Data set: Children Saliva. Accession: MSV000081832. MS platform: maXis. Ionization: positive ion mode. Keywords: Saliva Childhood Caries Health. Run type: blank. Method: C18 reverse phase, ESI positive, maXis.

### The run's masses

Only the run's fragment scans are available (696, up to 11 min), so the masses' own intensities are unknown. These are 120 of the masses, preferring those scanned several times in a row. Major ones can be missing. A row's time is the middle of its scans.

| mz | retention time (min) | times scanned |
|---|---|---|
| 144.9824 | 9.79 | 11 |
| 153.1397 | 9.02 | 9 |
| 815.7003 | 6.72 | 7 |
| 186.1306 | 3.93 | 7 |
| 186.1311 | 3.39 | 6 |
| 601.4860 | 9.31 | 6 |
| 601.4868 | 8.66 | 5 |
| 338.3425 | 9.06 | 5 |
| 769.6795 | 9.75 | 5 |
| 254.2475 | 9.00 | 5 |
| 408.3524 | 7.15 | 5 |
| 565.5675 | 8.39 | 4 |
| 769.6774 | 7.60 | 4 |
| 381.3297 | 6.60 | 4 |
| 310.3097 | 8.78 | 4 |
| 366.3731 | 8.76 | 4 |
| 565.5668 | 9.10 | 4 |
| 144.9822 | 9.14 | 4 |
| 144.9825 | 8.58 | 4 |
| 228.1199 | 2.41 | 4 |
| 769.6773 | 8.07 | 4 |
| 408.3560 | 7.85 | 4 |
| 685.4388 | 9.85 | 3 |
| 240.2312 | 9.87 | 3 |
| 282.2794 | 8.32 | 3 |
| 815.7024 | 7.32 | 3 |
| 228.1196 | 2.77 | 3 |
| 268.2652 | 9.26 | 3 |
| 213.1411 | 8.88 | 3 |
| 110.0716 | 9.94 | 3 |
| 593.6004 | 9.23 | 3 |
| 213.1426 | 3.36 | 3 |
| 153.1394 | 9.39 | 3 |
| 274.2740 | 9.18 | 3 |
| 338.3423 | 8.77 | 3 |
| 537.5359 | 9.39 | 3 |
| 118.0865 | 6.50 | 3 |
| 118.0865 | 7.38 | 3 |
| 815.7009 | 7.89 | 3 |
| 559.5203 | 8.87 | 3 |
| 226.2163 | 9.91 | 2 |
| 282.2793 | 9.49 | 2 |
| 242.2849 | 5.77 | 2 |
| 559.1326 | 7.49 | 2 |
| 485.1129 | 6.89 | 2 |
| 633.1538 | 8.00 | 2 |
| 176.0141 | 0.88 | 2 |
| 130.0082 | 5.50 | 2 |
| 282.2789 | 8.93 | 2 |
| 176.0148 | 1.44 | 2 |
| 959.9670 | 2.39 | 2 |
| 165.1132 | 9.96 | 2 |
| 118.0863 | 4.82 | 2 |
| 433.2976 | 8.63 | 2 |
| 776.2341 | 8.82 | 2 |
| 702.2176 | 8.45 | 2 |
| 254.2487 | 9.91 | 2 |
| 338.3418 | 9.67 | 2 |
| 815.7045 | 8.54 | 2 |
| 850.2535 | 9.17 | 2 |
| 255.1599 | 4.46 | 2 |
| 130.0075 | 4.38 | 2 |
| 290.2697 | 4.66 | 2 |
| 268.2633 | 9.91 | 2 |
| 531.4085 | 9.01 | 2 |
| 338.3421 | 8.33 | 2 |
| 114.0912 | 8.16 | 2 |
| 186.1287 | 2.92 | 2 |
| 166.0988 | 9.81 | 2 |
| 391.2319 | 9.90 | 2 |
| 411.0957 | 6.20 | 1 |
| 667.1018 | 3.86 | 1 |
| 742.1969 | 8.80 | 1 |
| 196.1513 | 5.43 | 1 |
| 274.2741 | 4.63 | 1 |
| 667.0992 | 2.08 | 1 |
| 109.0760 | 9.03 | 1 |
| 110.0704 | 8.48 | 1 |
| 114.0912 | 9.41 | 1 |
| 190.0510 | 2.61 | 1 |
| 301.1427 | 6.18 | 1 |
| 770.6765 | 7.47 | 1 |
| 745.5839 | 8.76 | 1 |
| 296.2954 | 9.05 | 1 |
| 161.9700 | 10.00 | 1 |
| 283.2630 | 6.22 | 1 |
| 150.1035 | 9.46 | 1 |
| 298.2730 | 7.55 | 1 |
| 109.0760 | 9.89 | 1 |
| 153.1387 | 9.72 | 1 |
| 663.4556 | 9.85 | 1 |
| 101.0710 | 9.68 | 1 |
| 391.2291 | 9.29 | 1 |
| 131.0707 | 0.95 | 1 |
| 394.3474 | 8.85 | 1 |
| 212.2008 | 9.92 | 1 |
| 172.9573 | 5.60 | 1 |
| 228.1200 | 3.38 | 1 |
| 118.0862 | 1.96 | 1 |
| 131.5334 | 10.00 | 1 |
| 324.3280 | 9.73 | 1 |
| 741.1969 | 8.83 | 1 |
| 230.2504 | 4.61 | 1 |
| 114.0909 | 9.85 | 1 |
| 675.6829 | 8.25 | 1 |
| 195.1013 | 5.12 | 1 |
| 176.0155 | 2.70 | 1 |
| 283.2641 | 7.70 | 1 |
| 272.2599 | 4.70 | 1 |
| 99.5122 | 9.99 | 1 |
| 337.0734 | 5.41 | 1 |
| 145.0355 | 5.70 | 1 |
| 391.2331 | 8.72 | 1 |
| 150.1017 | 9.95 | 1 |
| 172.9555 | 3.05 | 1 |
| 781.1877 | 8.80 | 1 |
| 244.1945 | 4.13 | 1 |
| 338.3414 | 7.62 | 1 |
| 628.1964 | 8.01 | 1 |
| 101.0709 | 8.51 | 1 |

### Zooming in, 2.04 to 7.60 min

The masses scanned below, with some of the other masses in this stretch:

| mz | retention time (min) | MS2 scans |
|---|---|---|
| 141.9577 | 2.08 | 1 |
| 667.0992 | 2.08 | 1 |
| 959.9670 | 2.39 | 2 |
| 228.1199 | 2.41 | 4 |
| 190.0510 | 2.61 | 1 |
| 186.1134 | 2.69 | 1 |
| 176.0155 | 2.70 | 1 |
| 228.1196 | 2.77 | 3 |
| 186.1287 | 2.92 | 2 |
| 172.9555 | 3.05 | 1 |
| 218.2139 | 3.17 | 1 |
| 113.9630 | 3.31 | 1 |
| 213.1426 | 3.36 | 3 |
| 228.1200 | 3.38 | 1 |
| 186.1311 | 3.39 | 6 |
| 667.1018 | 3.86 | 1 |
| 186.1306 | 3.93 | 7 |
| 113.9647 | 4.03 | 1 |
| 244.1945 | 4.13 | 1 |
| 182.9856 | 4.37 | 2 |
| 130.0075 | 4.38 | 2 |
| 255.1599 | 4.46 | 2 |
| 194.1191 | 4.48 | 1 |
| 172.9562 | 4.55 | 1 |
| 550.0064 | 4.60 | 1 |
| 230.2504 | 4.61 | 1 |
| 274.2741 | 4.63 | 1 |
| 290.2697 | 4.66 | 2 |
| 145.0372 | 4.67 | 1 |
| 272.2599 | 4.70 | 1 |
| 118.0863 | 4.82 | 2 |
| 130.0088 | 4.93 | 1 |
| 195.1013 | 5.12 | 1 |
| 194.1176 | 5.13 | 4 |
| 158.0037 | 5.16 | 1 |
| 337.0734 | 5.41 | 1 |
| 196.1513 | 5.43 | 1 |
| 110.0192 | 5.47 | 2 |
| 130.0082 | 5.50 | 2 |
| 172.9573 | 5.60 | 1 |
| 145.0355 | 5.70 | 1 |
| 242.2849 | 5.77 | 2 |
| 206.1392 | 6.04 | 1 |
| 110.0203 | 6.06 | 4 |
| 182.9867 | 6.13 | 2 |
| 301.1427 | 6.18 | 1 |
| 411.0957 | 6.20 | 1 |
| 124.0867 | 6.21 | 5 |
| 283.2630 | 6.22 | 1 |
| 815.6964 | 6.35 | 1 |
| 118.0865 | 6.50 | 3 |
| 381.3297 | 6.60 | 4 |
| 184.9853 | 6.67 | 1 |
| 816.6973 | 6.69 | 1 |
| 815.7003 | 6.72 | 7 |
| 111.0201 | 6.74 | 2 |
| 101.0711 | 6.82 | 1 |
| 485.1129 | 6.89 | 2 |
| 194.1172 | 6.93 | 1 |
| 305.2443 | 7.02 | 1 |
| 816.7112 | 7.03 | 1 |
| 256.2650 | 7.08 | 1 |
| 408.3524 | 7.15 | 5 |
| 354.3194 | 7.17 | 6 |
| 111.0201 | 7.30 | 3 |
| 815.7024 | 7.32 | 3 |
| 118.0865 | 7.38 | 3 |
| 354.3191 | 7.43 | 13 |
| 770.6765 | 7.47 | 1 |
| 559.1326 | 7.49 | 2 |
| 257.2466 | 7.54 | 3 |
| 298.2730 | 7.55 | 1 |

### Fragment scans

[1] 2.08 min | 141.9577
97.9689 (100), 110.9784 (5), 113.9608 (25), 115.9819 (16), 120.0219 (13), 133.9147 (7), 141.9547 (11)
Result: Reads as inorganic or metal-containing ion.

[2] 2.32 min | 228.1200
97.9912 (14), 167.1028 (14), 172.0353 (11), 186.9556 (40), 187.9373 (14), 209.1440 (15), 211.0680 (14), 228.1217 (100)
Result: Ion formula probably C9H19NNaO4+. This ion alone may not settle the call.

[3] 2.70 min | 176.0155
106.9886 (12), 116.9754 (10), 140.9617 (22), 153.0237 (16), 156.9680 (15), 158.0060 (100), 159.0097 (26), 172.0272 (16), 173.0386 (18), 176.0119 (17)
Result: Formula candidates: C9H6NOS+ 0.26. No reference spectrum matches.

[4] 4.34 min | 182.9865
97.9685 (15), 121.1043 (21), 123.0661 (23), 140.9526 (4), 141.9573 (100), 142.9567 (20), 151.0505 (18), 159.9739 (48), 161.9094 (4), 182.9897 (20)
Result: Reads as inorganic or metal-containing ion. This scan alone may not settle the call.

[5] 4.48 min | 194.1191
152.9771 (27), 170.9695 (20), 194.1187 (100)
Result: Ion formula probably C11H16NO2+. This scan alone may not settle the call.

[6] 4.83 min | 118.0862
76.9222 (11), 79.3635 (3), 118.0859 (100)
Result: Ion formula probably C5H12NO2+. This scan alone may not settle the call.

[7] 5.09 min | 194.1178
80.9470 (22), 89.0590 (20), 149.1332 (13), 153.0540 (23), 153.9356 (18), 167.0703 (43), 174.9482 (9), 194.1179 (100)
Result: Ion formula probably C11H16NO2+.

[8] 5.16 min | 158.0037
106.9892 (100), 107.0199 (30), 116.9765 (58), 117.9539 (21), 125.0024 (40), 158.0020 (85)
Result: Reads as inorganic or metal-containing ion. This scan alone may not settle the call.

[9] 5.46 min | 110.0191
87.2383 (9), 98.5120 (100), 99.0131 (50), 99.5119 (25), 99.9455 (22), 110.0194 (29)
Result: Reads as inorganic or metal-containing ion. This scan alone may not settle the call.

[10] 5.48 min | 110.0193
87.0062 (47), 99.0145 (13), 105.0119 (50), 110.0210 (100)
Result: Reads as inorganic or metal-containing ion. This scan alone may not settle the call.

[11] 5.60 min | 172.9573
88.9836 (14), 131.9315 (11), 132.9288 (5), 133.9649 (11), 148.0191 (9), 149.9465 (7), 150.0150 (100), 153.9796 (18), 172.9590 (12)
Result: Reads as inorganic or metal-containing ion. This scan alone may not settle the call.

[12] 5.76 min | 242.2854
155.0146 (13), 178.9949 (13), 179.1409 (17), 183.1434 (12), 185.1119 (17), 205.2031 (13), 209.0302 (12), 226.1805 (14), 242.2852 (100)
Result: Ion formula probably C16H36N+.

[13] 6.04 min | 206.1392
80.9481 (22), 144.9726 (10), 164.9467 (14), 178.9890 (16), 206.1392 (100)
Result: Ion formula probably C9H20NO4+. This scan alone may not settle the call.

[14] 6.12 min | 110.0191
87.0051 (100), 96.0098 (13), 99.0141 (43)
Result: Reads as inorganic or metal-containing ion. This scan alone may not settle the call.

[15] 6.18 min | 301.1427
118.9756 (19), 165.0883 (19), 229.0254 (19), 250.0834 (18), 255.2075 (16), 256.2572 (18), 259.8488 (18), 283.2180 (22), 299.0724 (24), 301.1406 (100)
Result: The ion is C16H22NaO4+. This ion alone may not settle the call. Some main peaks are unassigned, so the spectrum may be mixed.

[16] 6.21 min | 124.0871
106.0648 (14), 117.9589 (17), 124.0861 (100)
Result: Ion formula probably C6H10N3+. This scan alone may not settle the call.

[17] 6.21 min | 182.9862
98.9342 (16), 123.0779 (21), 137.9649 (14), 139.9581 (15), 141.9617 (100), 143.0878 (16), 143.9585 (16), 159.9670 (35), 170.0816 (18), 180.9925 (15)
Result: Reads as inorganic or metal-containing ion. This scan alone may not settle the call.

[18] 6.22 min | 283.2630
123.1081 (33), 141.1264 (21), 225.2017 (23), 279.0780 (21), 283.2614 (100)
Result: Ion formula probably C18H35O2+.

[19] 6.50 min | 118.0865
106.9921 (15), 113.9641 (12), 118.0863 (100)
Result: Ion formula probably C5H12NO2+. This scan alone may not settle the call.

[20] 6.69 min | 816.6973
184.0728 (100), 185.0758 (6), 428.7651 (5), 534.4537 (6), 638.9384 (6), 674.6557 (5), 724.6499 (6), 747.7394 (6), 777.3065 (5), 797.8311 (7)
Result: Likely the lipid SM 41:2;O2 (C46H91N2O6P, [M+NH4]+).

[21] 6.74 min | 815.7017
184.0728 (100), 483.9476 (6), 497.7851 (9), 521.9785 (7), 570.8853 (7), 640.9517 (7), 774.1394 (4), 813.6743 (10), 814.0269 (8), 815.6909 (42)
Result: Level 3: SM 42:1;O2 | C47H95N2O6P | [M+H]+.

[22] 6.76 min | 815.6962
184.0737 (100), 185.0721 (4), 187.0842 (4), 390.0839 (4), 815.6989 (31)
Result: sphingomyelin; SM 42:1;O2; C47H95N2O6P; [M+H]+.

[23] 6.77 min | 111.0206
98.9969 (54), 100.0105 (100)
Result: Ion formula probably C2H8O3P+. This scan alone may not settle the call. Some main peaks are unassigned, so the spectrum may be mixed.

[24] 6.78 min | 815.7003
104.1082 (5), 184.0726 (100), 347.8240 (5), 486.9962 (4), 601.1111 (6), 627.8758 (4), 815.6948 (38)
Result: SM 42:1;O2, C47H95N2O6P, [M+H]+; sphingomyelin by its class-specific fragments.

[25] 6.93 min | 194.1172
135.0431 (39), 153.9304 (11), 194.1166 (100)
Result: Losses from the precursor: C3H9N to 135.0431. Ion formula probably C11H16NO2+. This scan alone may not settle the call.

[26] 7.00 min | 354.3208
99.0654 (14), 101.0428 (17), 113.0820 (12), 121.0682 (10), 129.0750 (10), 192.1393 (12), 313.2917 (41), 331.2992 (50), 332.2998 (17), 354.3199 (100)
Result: By mass alone: 99.0654 C3H7N4+. No formula scored well. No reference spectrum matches.

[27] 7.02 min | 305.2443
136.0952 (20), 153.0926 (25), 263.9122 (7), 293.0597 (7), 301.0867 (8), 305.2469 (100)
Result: Ion formula probably C18H34NaO2+. This ion alone may not settle the call.

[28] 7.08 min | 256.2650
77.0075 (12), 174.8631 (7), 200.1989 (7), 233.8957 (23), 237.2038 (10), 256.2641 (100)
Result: Ion formula probably C16H34NO+. This scan alone may not settle the call.

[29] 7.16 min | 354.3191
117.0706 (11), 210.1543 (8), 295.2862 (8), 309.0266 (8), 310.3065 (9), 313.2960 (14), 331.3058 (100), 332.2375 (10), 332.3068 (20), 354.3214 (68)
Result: By mass alone: 117.0706 C9H9+. No formula scored well. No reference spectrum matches.

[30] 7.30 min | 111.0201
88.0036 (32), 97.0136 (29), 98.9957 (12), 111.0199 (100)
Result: Ion formula probably C2H8O3P+. This scan alone may not settle the call.

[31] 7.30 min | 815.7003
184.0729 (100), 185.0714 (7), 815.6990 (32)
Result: SM 42:1;O2, C47H95N2O6P, [M+H]+; sphingomyelin by its class-specific fragments.

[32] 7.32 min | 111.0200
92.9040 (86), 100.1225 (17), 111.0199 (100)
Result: Ion formula probably C2H8O3P+. This scan alone may not settle the call.

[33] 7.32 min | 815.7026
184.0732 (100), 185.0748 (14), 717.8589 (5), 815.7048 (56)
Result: Level 3: SM 42:1;O2 | C47H95N2O6P | [M+H]+.

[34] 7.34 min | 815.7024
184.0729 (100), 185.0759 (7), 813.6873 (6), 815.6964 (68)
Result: Lipid: SM 42:1;O2 (C47H95N2O6P, [M+H]+).

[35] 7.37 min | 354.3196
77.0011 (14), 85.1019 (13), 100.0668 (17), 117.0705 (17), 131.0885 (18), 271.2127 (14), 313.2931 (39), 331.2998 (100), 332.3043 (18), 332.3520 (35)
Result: By mass alone: 117.0705 C9H9+, 85.1019 C6H13+. No formula scored well. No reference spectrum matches.

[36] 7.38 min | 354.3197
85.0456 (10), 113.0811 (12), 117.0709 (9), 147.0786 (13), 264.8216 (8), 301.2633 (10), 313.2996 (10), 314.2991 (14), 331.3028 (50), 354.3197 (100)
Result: By mass alone: 117.0709 C9H9+, 113.0811 C4H9N4+. No formula scored well. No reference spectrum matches.

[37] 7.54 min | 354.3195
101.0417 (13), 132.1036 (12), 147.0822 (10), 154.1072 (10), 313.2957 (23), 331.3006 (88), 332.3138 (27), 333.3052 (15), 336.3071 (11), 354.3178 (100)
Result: Losses from the precursor: H2O to 336.3071. No formula scored well. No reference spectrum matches.

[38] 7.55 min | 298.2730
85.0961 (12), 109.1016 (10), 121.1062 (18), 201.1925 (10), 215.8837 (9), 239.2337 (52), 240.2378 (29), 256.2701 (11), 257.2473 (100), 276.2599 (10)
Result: The ion is C18H36NO2+. This scan alone may not settle the call. Some main peaks are unassigned, so the spectrum may be mixed.

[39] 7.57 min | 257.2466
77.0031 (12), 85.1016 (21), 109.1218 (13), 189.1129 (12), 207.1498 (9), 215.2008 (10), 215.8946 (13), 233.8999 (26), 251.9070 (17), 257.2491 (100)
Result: Ion formula probably C16H33O2+. This scan alone may not settle the call.

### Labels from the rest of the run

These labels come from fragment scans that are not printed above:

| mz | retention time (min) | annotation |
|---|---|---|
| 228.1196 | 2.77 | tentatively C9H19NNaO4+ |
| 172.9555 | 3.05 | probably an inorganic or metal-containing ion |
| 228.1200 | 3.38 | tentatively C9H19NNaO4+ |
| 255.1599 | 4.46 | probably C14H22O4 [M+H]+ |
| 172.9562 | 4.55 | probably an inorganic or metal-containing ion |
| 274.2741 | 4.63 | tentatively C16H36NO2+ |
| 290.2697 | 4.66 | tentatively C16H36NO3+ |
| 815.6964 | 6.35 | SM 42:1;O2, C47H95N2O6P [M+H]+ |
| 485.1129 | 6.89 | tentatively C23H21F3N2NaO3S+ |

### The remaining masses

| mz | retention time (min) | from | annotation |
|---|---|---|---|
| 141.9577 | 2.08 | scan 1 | probably an inorganic or metal-containing ion |
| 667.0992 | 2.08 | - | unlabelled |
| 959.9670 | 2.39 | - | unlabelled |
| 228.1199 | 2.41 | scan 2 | tentatively C9H19NNaO4+ |
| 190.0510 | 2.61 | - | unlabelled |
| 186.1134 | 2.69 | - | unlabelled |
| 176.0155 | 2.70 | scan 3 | unlabelled |
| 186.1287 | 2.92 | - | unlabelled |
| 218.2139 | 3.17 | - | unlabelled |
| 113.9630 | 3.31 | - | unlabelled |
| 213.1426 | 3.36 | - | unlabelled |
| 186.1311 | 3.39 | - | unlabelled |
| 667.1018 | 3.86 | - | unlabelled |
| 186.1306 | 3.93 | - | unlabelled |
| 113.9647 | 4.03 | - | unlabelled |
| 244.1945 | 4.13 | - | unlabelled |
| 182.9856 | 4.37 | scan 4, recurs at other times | probably an inorganic or metal-containing ion (perhaps background, or a peak's tail) |
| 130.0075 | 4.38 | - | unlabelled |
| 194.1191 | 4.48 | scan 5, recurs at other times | tentatively C11H16NO2+ (perhaps background, or a peak's tail) |
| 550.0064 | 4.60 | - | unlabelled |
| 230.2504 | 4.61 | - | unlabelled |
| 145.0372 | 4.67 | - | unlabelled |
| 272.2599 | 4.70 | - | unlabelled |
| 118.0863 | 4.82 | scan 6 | tentatively C5H12NO2+ |
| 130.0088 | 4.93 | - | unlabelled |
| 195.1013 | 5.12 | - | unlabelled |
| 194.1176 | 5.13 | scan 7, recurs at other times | tentatively C11H16NO2+ (perhaps background, or a peak's tail) |
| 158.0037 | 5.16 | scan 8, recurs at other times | probably an inorganic or metal-containing ion (perhaps background, or a peak's tail) |
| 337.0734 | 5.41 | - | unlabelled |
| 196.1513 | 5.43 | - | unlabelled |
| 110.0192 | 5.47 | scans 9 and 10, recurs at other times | probably an inorganic or metal-containing ion (perhaps background, or a peak's tail) |
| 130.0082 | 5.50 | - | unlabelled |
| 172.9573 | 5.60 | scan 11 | probably an inorganic or metal-containing ion |
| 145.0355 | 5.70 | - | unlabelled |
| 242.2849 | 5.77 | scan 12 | tentatively C16H36N+ |
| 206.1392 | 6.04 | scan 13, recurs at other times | tentatively C9H20NO4+ (perhaps background, or a peak's tail) |
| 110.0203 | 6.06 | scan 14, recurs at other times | probably an inorganic or metal-containing ion (perhaps background, or a peak's tail) |
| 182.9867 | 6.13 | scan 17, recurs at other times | probably an inorganic or metal-containing ion (perhaps background, or a peak's tail) |
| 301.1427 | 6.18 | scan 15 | probably C16H22NaO4+ (the spectrum may be mixed) |
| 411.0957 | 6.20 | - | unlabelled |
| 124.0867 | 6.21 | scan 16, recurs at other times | tentatively C6H10N3+ (perhaps background, or a peak's tail) |
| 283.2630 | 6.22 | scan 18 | tentatively C18H35O2+ |
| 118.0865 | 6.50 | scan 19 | tentatively C5H12NO2+ |
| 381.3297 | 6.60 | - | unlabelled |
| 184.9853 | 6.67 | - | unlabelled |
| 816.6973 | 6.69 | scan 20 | likely SM 41:2;O2, C46H91N2O6P [M+NH4]+ |
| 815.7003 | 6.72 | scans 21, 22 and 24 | SM 42:1;O2, C47H95N2O6P [M+H]+ |
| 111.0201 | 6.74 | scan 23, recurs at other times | tentatively C2H8O3P+ (the spectrum may be mixed) (perhaps background, or a peak's tail) |
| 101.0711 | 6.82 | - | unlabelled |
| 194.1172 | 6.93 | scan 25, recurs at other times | tentatively C11H16NO2+ (perhaps background, or a peak's tail) |
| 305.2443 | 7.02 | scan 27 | tentatively C18H34NaO2+ |
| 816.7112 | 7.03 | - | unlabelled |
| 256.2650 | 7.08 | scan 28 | tentatively C16H34NO+ |
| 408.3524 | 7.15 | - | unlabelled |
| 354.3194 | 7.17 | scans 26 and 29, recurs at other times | unlabelled (perhaps background, or a peak's tail) |
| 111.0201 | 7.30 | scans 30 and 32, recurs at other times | tentatively C2H8O3P+ (perhaps background, or a peak's tail) |
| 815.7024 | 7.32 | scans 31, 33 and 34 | SM 42:1;O2, C47H95N2O6P [M+H]+ |
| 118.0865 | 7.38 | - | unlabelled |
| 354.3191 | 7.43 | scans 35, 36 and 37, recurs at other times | unlabelled (perhaps background, or a peak's tail) |
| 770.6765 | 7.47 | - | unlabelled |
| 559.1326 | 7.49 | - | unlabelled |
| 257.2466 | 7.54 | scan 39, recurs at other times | tentatively C16H33O2+ (perhaps background, or a peak's tail) |
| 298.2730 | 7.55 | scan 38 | probably C18H36NO2+ (the spectrum may be mixed) |